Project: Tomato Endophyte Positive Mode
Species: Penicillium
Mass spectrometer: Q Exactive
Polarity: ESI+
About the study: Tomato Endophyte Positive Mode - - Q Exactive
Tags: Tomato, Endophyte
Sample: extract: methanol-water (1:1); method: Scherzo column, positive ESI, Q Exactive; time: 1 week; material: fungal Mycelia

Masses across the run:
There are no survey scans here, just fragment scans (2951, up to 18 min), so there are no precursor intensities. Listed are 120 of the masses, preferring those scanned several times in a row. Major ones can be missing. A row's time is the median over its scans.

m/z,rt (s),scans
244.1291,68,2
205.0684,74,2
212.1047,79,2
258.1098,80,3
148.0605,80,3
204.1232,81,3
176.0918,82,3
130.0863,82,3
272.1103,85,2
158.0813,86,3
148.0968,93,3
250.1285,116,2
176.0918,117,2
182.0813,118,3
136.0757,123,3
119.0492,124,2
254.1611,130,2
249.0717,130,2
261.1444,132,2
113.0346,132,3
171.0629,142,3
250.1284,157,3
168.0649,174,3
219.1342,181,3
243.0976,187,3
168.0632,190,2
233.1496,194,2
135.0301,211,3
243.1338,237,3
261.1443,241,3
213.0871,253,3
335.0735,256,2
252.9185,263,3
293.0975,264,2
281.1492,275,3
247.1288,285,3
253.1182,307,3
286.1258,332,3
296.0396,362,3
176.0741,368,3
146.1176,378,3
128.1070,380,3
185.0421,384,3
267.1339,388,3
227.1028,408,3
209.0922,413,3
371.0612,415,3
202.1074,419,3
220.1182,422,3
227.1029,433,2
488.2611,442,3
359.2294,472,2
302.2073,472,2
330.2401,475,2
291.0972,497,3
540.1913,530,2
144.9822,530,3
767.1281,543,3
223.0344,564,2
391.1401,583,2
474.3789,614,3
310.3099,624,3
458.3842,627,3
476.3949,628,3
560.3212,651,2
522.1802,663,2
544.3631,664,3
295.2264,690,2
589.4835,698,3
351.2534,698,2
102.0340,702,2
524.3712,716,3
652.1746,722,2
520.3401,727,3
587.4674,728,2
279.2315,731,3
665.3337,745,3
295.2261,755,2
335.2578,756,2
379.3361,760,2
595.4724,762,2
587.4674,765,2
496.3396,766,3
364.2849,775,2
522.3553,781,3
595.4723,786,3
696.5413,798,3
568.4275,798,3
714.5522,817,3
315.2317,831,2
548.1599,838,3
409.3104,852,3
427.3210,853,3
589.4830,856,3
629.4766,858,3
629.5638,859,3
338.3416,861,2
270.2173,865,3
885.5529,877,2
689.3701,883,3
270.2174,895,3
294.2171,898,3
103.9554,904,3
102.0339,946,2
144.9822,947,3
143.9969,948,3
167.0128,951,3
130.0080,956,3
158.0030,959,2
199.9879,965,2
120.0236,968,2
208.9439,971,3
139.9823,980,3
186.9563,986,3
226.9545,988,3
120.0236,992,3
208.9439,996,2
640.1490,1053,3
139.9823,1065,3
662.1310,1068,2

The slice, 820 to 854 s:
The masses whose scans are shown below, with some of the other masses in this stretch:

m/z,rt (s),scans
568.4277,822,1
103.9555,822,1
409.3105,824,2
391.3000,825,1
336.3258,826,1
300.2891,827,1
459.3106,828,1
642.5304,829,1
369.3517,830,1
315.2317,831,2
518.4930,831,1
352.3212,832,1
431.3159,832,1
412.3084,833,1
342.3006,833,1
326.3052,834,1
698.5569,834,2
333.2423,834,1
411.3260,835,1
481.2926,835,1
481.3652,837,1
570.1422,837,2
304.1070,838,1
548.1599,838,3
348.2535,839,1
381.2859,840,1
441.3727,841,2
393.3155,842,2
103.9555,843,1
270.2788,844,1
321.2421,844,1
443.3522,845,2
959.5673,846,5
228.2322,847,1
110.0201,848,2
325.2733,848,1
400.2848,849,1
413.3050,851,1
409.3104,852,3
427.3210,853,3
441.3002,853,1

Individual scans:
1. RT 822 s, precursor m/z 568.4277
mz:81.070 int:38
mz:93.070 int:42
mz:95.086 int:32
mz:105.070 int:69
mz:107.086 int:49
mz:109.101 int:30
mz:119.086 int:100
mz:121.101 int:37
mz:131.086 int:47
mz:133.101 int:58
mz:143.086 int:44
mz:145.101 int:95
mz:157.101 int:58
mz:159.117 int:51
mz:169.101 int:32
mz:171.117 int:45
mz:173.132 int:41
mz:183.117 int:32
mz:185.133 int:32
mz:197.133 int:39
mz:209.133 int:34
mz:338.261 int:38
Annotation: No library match. Tentative formulas, best first: C36H59NO2P+, score 0.18. Fragments with one fitting formula: 173.132 C13H17+, 171.117 C13H15+, 169.101 C13H13+, 159.117 C12H15+, 157.101 C12H13+, 145.101 C11H13+, 143.086 C11H11+, 133.101 C10H13+, 131.086 C10H11+, 121.101 C9H13+, 119.086 C9H11+, 109.101 C8H13+, 107.086 C8H11+, 105.070 C8H9+, 95.086 C7H11+, 93.070 C7H9+, 81.070 C6H9+.

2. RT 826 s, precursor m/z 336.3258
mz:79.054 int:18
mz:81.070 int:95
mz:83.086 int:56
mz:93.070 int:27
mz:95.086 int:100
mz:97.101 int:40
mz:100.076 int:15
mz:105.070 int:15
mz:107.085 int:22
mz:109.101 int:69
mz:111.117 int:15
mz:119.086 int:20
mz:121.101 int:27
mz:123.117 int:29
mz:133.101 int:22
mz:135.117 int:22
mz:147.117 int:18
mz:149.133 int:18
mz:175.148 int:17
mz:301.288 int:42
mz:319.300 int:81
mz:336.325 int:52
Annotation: Ion C22H42NO+, likely [M+H]+ of C22H41NO; structure open. Confidence 0.95.
Fragment ions: 336.325: precursor; 319.300: C22H39O+ loss of NH3; 301.288: C22H37+ loss of H2O + NH3; 175.148: C13H19+; 149.133: C11H17+ loss of C11H25NO; 147.117: C11H15+; 135.117: C10H15+; 133.101: C10H13+; 123.117: C9H15+; 121.101: C9H13+; 119.086: C9H11+; 111.117: C8H15+; 109.101: C8H13+; 107.085: C8H11+; 105.070: C8H9+; 100.076: C5H10NO+; 97.101: C7H13+; 95.086: C7H11+; 93.070: C7H9+; 83.086: C6H11+; 81.070: C6H9+; 79.054: C6H7+

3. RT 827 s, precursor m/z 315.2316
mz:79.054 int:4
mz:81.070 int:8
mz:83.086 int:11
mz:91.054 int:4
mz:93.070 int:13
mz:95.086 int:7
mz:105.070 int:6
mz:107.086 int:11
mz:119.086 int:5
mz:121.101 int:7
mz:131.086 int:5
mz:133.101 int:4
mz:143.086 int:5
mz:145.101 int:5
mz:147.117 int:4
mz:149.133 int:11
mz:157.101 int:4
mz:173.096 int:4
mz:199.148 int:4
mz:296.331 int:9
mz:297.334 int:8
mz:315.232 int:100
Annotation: The ion is C21H31O2+. Confidence 0.99.
Fragment ions: 315.232: precursor; 199.148: C15H19+ loss of C6H12O2; 173.096: C12H13O+ loss of C9H18O; 157.101: C12H13+ loss of C9H18O2; 149.133: C11H17+ loss of C10H14O2; 147.117: C11H15+ loss of C10H16O2; 145.101: C11H13+ loss of C10H18O2; 143.086: C11H11+ loss of C10H20O2; 133.101: C10H13+ loss of C11H18O2; 131.086: C10H11+ loss of C11H20O2; 121.101: C9H13+ loss of C12H18O2; 119.086: C9H11+ loss of C12H20O2; 107.086: C8H11+; 105.070: C8H9+; 95.086: C7H11+; 93.070: C7H9+; 91.054: C7H7+; 83.086: C6H11+; 81.070: C6H9+; 79.054: C6H7+

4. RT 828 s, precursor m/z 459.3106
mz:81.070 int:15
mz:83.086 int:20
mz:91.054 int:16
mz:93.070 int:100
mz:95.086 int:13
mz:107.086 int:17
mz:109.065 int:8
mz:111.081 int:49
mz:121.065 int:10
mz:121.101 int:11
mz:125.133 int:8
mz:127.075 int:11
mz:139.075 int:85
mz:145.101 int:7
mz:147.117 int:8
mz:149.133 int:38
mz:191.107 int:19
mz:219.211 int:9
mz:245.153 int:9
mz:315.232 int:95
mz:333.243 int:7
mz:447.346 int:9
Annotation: Best ion formula, uncertain: C28H43O5+. Confidence 0.56.
Fragment ions: 333.243: C21H33O3+ loss of C7H10O2; 315.232: C21H31O2+ loss of C7H12O3; 245.153: C16H21O2+; 219.211: C16H27+; 191.107: C12H15O2+; 149.133: C11H17+; 147.117: C11H15+; 145.101: C11H13+; 139.075: C8H11O2+; 127.075: C7H11O2+; 125.133: C9H17+; 121.101: C9H13+; 121.065: C8H9O+; 111.081: C7H11O+; 109.065: C7H9O+; 107.086: C8H11+; 95.086: C7H11+; 93.070: C7H9+; 91.054: C7H7+; 83.086: C6H11+; 81.070: C6H9+

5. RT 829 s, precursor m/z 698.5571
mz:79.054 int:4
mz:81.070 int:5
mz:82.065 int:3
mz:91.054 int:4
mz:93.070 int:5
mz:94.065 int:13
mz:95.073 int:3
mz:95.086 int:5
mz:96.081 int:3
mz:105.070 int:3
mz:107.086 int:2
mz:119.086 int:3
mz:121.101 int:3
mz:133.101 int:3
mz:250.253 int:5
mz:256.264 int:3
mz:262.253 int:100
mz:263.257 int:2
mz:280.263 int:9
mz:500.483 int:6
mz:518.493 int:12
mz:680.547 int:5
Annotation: Ion C40H76NO8+, likely [M+H]+ of C40H75NO8; structure open. Confidence 0.99. Likely class: Sphingolipids.
Fragment ions: 680.547: C40H74NO7+ loss of H2O; 518.493: C34H64NO2+ loss of C6H12O6; 500.483: C34H62NO+ loss of C6H14O7; 280.263: C18H34NO+; 262.253: C18H32N+; 250.253: C17H32N+; 95.086: C7H11+; 94.065: C6H8N+; 93.070: C7H9+; 81.070: C6H9+; 79.054: C6H7+

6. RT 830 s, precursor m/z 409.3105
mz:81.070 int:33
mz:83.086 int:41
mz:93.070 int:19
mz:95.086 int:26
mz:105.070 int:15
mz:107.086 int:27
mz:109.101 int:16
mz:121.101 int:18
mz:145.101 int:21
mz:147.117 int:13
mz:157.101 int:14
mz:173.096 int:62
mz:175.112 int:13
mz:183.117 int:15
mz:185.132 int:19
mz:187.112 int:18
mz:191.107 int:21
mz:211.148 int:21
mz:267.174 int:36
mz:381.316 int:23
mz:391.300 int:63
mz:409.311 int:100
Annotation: The ion is C28H41O2+. Confidence 0.93.
Fragment ions: 409.311: precursor; 391.300: C28H39O+ loss of H2O; 381.316: C27H41O+ loss of CO; 267.174: C19H23O+ loss of C9H18O; 211.148: C16H19+ loss of C12H22O2; 191.107: C12H15O2+; 187.112: C13H15O+; 185.132: C14H17+; 183.117: C14H15+; 175.112: C12H15O+; 173.096: C12H13O+; 157.101: C12H13+; 147.117: C11H15+; 145.101: C11H13+; 121.101: C9H13+; 109.101: C8H13+; 107.086: C8H11+; 105.070: C8H9+; 95.086: C7H11+; 93.070: C7H9+; 83.086: C6H11+; 81.070: C6H9+

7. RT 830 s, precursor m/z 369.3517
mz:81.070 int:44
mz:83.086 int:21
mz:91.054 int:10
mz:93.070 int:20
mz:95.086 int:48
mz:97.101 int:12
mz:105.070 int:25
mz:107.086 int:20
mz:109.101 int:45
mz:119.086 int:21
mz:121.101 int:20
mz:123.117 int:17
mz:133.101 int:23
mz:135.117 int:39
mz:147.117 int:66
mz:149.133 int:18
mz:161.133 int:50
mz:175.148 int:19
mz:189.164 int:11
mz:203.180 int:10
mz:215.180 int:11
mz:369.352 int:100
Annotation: The ion is C27H45+. Confidence 1.00. Likely class: Steroids and steroid derivatives.
Fragment ions: 369.352: precursor; 215.180: C16H23+ loss of C11H22; 203.180: C15H23+ loss of C12H22; 189.164: C14H21+ loss of C13H24; 175.148: C13H19+ loss of C14H26; 161.133: C12H17+; 149.133: C11H17+; 147.117: C11H15+; 135.117: C10H15+; 133.101: C10H13+; 123.117: C9H15+; 121.101: C9H13+; 119.086: C9H11+; 109.101: C8H13+; 107.086: C8H11+; 105.070: C8H9+; 97.101: C7H13+; 95.086: C7H11+; 93.070: C7H9+; 91.054: C7H7+; 83.086: C6H11+; 81.070: C6H9+

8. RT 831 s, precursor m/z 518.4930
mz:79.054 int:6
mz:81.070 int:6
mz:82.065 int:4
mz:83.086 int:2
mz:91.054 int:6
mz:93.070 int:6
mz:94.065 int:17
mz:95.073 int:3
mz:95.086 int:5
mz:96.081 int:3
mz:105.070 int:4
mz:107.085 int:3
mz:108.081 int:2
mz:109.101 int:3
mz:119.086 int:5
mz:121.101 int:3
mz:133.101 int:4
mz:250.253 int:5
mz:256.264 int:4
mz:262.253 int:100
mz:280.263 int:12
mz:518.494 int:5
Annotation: Ion C34H64NO2+, likely [M+H-H2O]+ of C34H65NO3; structure open. Confidence 0.93.
Fragment ions: 518.494: precursor; 280.263: C18H34NO+; 262.253: C18H32N+; 256.264: C16H34NO+; 250.253: C17H32N+; 119.086: C9H11+; 95.086: C7H11+; 94.065: C6H8N+; 93.070: C7H9+; 91.054: C7H7+; 82.065: C5H8N+; 81.070: C6H9+; 79.054: C6H7+

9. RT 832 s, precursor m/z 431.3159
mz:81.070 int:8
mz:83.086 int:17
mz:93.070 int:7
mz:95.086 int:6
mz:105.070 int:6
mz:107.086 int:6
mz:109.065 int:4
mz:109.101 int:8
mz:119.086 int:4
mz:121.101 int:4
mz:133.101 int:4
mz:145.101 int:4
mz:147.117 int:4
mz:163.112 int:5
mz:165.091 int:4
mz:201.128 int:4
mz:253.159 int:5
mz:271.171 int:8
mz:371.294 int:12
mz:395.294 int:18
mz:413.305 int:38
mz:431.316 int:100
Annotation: The ion is C27H43O4+. Confidence 0.99.
Fragment ions: 431.316: precursor; 413.305: C27H41O3+ loss of H2O; 395.294: C27H39O2+ loss of 2 H2O; 371.294: C25H39O2+ loss of C2H4O2; 201.128: C14H17O+; 165.091: C10H13O2+; 163.112: C11H15O+; 147.117: C11H15+; 145.101: C11H13+; 133.101: C10H13+; 121.101: C9H13+; 119.086: C9H11+; 109.101: C8H13+; 109.065: C7H9O+; 107.086: C8H11+; 105.070: C8H9+; 95.086: C7H11+; 93.070: C7H9+; 83.086: C6H11+; 81.070: C6H9+

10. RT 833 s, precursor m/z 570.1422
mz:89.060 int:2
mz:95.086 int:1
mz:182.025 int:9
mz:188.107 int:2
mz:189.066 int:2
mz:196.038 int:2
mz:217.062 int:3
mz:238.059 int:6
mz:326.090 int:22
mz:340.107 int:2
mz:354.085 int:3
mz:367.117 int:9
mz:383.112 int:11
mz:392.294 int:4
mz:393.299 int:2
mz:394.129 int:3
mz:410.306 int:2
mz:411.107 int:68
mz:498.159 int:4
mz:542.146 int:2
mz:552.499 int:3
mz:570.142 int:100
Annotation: Ion C27H25N5NaO6S+, likely [M+Na]+ of C27H25N5O6S; structure open. Confidence 0.90. Likely class: Peptidomimetics. This ion alone may not settle the call.
Fragment ions: 570.142: precursor; 383.112: C20H16N4NaO3+ loss of C7H9NO3S

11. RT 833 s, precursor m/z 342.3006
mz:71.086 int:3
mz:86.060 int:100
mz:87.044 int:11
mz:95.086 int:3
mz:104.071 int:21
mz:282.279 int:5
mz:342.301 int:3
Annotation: GABA-C16:0, C20H39NO3, [M+H]+, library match (level 2). SMILES CCCCCCCCCCCCCCCC(=O)NCCCC(=O)O Alternative with the same formula: N-Stearoylglycine.
Fragment ions: 342.301: precursor; 104.071: C4H10NO2+; 95.086: C7H11+; 87.044: C4H7O2+; 86.060: C4H8NO+; 71.086: C5H11+

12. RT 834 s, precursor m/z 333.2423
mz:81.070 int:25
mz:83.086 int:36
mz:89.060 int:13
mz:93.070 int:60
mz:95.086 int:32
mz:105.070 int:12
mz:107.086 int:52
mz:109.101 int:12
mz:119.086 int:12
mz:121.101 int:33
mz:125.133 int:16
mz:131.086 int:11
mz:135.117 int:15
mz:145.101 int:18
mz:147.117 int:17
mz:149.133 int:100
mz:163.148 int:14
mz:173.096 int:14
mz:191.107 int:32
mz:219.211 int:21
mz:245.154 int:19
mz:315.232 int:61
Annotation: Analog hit: FA 18:3;O | [M+H-H2O]+ | delta +56.0262 | +C3H4O. That gives C21H33O3+. The formula is firmer than the structure.
Fragment ions: 315.232: C21H31O2+ loss of H2O; 163.148: C12H19+ loss of C9H14O3; 149.133: C11H17+ loss of C10H16O3; 147.117: C11H15+ loss of C10H18O3; 145.101: C11H13+ loss of C10H20O3; 135.117: C10H15+ loss of C11H18O3; 131.086: C10H11+; 121.101: C9H13+; 119.086: C9H11+; 109.101: C8H13+; 107.086: C8H11+; 105.070: C8H9+; 95.086: C7H11+; 93.070: C7H9+; 83.086: C6H11+; 81.070: C6H9+

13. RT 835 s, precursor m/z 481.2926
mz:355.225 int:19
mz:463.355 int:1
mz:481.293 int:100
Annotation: Best ion formula, uncertain: C23H46O8P+. This ion alone may not settle the call. Confidence 0.57.
Fragment ions: 481.293: precursor; 355.225: C16H36O6P+ loss of C7H10O2

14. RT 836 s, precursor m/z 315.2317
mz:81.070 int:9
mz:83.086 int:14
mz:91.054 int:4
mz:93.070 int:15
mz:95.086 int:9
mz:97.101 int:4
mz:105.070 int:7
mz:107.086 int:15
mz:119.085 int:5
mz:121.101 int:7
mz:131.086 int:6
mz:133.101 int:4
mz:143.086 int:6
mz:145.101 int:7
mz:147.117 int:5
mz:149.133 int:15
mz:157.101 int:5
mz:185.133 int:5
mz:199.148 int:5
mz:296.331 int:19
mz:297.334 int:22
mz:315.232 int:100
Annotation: Best ion formula, uncertain: C21H31O2+. Confidence 0.70.
Fragment ions: 315.232: precursor; 199.148: C15H19+ loss of C6H12O2; 185.133: C14H17+ loss of C7H14O2; 157.101: C12H13+ loss of C9H18O2; 149.133: C11H17+ loss of C10H14O2; 147.117: C11H15+ loss of C10H16O2; 145.101: C11H13+ loss of C10H18O2; 143.086: C11H11+ loss of C10H20O2; 133.101: C10H13+ loss of C11H18O2; 131.086: C10H11+ loss of C11H20O2; 121.101: C9H13+ loss of C12H18O2; 119.085: C9H11+ loss of C12H20O2; 107.086: C8H11+; 105.070: C8H9+; 97.101: C7H13+; 95.086: C7H11+; 93.070: C7H9+; 91.054: C7H7+; 83.086: C6H11+; 81.070: C6H9+

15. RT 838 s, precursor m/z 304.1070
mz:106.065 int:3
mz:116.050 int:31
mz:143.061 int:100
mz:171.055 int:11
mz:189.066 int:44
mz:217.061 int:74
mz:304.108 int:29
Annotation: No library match. No formula scored well. Fragments with one fitting formula: 143.061 C9H7N2+, 116.050 C8H6N+.

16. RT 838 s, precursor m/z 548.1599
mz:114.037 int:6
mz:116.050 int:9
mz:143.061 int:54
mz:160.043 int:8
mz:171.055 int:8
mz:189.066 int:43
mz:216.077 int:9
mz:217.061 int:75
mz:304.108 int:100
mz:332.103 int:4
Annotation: Elutes with scan 10, and together they fit one molecule, C27H25N5O6S, as [M+Na]+ there and [M+H]+ here. That would make the ion C27H26N5O6S+.
Possible structures for C27H25N5O6S [M+H]+ (probability): 12% CC1(C)SC2C(NC(=O)C(NC(=O)c3cnc(-c4ccccc4)[nH]c3=O)c3ccccc3)C(=O)N2C1C(=O)O (in silico); 88% none of these
Fragment ions: 189.066: C10H9N2O2+; 160.043: C6H10NO2S+; 143.061: C9H7N2+; 116.050: C8H6N+; 114.037: C5H8NS+

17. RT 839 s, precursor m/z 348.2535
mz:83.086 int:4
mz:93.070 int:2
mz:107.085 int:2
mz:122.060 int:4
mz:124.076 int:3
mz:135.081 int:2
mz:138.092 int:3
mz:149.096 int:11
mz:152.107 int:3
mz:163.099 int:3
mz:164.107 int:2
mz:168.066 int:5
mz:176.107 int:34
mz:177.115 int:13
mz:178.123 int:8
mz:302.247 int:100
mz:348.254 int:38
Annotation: The ion is C21H34NO3+. Confidence 0.99.
Fragment ions: 348.254: precursor; 302.247: C20H32NO+ loss of CH2O2; 178.123: C11H16NO+ loss of C10H18O2; 176.107: C11H14NO+ loss of C10H20O2; 168.066: C8H10NO3+ loss of C13H24; 149.096: C10H13O+ loss of C11H21NO2; 83.086: C6H11+

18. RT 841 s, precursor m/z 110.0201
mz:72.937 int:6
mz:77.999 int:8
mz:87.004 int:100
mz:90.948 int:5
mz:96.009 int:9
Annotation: Likely inorganic or metal-containing ion. Confidence 0.92.

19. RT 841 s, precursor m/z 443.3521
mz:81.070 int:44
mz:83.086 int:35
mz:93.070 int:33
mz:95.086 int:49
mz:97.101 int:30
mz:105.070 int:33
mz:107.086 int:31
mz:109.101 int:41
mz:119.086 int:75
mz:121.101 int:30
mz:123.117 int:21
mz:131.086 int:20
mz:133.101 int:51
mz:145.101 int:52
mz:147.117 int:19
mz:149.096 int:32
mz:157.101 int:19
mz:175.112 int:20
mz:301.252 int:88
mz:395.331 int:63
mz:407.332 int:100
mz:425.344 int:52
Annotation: The ion is C29H47O3+. Confidence 1.00.
Fragment ions: 407.332: C29H43O+ loss of 2 H2O; 395.331: C28H43O+ loss of CH4O2; 301.252: C21H33O+ loss of C8H14O2; 175.112: C12H15O+; 157.101: C12H13+; 149.096: C10H13O+; 147.117: C11H15+; 145.101: C11H13+; 133.101: C10H13+; 131.086: C10H11+; 123.117: C9H15+; 121.101: C9H13+; 119.086: C9H11+; 109.101: C8H13+; 107.086: C8H11+; 105.070: C8H9+; 97.101: C7H13+; 95.086: C7H11+; 93.070: C7H9+; 83.086: C6H11+; 81.070: C6H9+

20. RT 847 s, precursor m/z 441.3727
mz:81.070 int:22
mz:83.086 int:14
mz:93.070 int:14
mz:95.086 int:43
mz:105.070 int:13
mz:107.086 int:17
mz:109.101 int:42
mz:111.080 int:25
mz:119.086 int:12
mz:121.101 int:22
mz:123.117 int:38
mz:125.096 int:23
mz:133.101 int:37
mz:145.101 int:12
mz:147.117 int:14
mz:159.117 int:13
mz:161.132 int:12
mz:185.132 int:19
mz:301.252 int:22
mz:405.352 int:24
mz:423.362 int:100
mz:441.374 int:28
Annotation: The ion is C30H49O2+. Confidence 1.00. Likely class: Steroids and steroid derivatives.
Fragment ions: 441.374: precursor; 423.362: C30H47O+ loss of H2O; 405.352: C30H45+ loss of 2 H2O; 301.252: C21H33O+ loss of C9H16O; 185.132: C14H17+; 161.132: C12H17+; 159.117: C12H15+; 147.117: C11H15+; 145.101: C11H13+; 133.101: C10H13+; 125.096: C8H13O+; 123.117: C9H15+; 121.101: C9H13+; 119.086: C9H11+; 111.080: C7H11O+; 109.101: C8H13+; 107.086: C8H11+; 105.070: C8H9+; 95.086: C7H11+; 93.070: C7H9+; 83.086: C6H11+; 81.070: C6H9+

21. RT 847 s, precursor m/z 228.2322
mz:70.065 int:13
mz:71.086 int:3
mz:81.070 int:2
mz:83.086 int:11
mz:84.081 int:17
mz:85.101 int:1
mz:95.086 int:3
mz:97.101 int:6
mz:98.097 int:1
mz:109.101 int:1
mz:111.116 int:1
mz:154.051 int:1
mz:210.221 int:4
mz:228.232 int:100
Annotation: Ion C14H30NO+, likely [M+H]+ of C14H29NO; structure open. Confidence 0.97.
Possible structures for C14H29NO [M+H]+ (probability): 15% N-tetradecylidenehydroxylamine, CCCCCCCCCCCCCC=NO; 85% none of these
Fragment ions: 228.232: precursor; 210.221: C14H28N+ loss of H2O; 111.116: C8H15+ loss of C6H15NO; 98.097: C6H12N+ loss of C8H18O; 97.101: C7H13+ loss of C7H17NO; 95.086: C7H11+; 85.101: C6H13+ loss of C8H17NO; 84.081: C5H10N+ loss of C9H20O; 83.086: C6H11+ loss of C8H19NO; 81.070: C6H9+; 71.086: C5H11+ loss of C9H19NO; 70.065: C4H8N+ loss of C10H22O

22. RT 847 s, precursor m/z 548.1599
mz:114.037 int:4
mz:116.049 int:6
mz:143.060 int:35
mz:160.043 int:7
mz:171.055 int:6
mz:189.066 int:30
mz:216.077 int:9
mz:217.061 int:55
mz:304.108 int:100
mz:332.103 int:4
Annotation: This mass peaks at the same time as that of scan 10, and the two masses fit one molecule, C27H25N5O6S, as [M+Na]+ there and [M+H]+ here. So this ion is probably C27H26N5O6S+.
Possible structures for C27H25N5O6S [M+H]+ (probability): 12% CC1(C)SC2C(NC(=O)C(NC(=O)c3cnc(-c4ccccc4)[nH]c3=O)c3ccccc3)C(=O)N2C1C(=O)O (in silico); 88% none of these
Fragment ions: 189.066: C10H9N2O2+; 160.043: C6H10NO2S+; 143.060: C9H7N2+; 116.049: C8H6N+; 114.037: C5H8NS+

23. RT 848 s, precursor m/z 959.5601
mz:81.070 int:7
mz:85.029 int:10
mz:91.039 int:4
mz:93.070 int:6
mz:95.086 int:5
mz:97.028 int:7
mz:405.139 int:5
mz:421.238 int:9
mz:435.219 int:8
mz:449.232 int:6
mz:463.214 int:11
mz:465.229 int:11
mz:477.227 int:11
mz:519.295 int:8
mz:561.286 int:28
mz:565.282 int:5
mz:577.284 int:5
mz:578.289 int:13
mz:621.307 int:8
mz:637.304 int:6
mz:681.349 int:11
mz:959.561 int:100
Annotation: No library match. No formula scored well. Fragments with one fitting formula: 97.028 C5H5O2+, 95.086 C7H11+, 93.070 C7H9+, 91.039 C3H7O3+, 85.029 C4H5O2+, 81.070 C6H9+.

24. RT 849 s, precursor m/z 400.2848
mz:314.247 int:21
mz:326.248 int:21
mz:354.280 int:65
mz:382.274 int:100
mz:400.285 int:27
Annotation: The ion is C25H38NO3+. Confidence 0.99.
Fragment ions: 400.285: precursor; 382.274: C25H36NO2+ loss of H2O; 354.280: C24H36NO+ loss of CH2O2; 326.248: C22H32NO+ loss of C3H6O2; 314.247: C21H32NO+ loss of C4H6O2

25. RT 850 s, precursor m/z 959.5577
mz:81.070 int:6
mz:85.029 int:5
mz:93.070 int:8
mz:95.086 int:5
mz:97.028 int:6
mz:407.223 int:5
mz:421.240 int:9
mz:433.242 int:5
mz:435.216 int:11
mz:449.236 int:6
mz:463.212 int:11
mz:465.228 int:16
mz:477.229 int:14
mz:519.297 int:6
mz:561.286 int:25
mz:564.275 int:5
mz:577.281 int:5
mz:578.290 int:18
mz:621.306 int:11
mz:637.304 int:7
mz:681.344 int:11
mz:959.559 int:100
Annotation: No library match. No formula scored well. Fragments with one fitting formula: 97.028 C5H5O2+, 95.086 C7H11+, 93.070 C7H9+, 85.029 C4H5O2+, 81.070 C6H9+.

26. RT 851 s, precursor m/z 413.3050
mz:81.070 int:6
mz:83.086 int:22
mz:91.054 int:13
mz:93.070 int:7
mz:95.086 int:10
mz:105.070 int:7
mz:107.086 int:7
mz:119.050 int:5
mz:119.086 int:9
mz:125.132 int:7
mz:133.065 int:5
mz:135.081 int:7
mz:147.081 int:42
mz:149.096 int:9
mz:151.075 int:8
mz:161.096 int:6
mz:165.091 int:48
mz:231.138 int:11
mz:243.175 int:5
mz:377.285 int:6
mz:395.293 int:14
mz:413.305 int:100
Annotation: The ion is C27H41O3+. Confidence 0.99.
Fragment ions: 413.305: precursor; 377.285: C27H37O+ loss of 2 H2O; 243.175: C17H23O+ loss of C10H18O2; 231.138: C15H19O2+ loss of C12H22O; 165.091: C10H13O2+; 161.096: C11H13O+; 151.075: C9H11O2+; 149.096: C10H13O+; 147.081: C10H11O+; 135.081: C9H11O+; 133.065: C9H9O+; 125.132: C9H17+; 119.086: C9H11+; 119.050: C8H7O+; 107.086: C8H11+; 105.070: C8H9+; 95.086: C7H11+; 93.070: C7H9+; 91.054: C7H7+; 83.086: C6H11+; 81.070: C6H9+

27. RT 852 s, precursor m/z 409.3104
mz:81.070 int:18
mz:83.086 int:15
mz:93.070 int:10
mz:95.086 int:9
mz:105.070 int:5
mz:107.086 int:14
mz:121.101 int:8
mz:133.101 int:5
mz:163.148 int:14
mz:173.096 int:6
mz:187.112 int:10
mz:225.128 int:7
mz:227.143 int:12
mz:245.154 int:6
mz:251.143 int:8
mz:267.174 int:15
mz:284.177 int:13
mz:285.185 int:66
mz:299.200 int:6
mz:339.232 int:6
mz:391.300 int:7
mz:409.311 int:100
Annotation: The ion is C28H41O2+. Confidence 0.99.
Fragment ions: 409.311: precursor; 391.300: C28H39O+ loss of H2O; 339.232: C23H31O2+ loss of C5H10; 299.200: C20H27O2+ loss of C8H14; 285.185: C19H25O2+ loss of C9H16; 284.177: C19H24O2+•; 267.174: C19H23O+ loss of C9H18O; 251.143: C18H19O+ loss of C10H22O; 245.154: C16H21O2+ loss of C12H20; 227.143: C16H19O+ loss of C12H22O; 225.128: C16H17O+ loss of C12H24O; 187.112: C13H15O+; 173.096: C12H13O+; 163.148: C12H19+; 133.101: C10H13+; 121.101: C9H13+; 107.086: C8H11+; 105.070: C8H9+; 95.086: C7H11+; 93.070: C7H9+; 83.086: C6H11+; 81.070: C6H9+

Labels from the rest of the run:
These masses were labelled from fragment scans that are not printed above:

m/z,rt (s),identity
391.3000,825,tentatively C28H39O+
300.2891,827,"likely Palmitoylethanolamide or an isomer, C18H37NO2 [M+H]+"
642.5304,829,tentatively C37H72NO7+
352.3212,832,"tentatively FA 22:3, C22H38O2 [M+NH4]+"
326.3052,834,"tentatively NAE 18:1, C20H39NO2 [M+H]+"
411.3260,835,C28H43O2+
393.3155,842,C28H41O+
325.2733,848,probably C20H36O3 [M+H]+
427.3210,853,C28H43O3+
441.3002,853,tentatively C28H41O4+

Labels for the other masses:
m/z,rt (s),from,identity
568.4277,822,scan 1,unlabelled
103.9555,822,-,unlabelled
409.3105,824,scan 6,C28H41O2+
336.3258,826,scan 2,probably C22H41NO [M+H]+
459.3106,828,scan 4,tentatively C28H43O5+
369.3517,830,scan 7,C27H45+
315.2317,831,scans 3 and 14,C21H31O2+
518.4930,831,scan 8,probably C34H65NO3 [M+H-H2O]+
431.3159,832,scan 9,C27H43O4+
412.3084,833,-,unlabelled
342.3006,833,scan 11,"putatively GABA-C16:0 or an isomer, C20H39NO3 [M+H]+"
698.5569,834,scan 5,probably C40H75NO8 [M+H]+
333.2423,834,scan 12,C21H33O3+
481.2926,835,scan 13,tentatively C23H46O8P+
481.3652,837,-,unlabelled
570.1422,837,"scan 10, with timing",probably [M+Na]+ of the molecule that gives 548.1599 (C27H25N5O6S)
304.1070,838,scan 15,unlabelled
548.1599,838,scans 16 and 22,probably C27H25N5O6S [M+H]+
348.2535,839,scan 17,C21H34NO3+
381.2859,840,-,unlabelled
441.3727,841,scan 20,C30H49O2+
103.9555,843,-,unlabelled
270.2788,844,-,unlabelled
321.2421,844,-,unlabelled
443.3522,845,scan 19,C29H47O3+
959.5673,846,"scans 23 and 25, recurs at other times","unlabelled (perhaps background, or a peak's tail)"
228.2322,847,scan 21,probably C14H29NO [M+H]+
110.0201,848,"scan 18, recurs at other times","probably an inorganic or metal-containing ion (perhaps background, or a peak's tail)"
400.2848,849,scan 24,C25H38NO3+
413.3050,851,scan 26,C27H41O3+
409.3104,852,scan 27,C28H41O2+

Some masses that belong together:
- At 838 s, 2 masses probably come from one molecule, C27H25N5O6S: 548.1599 [M+H]+ and 570.1422 [M+Na]+.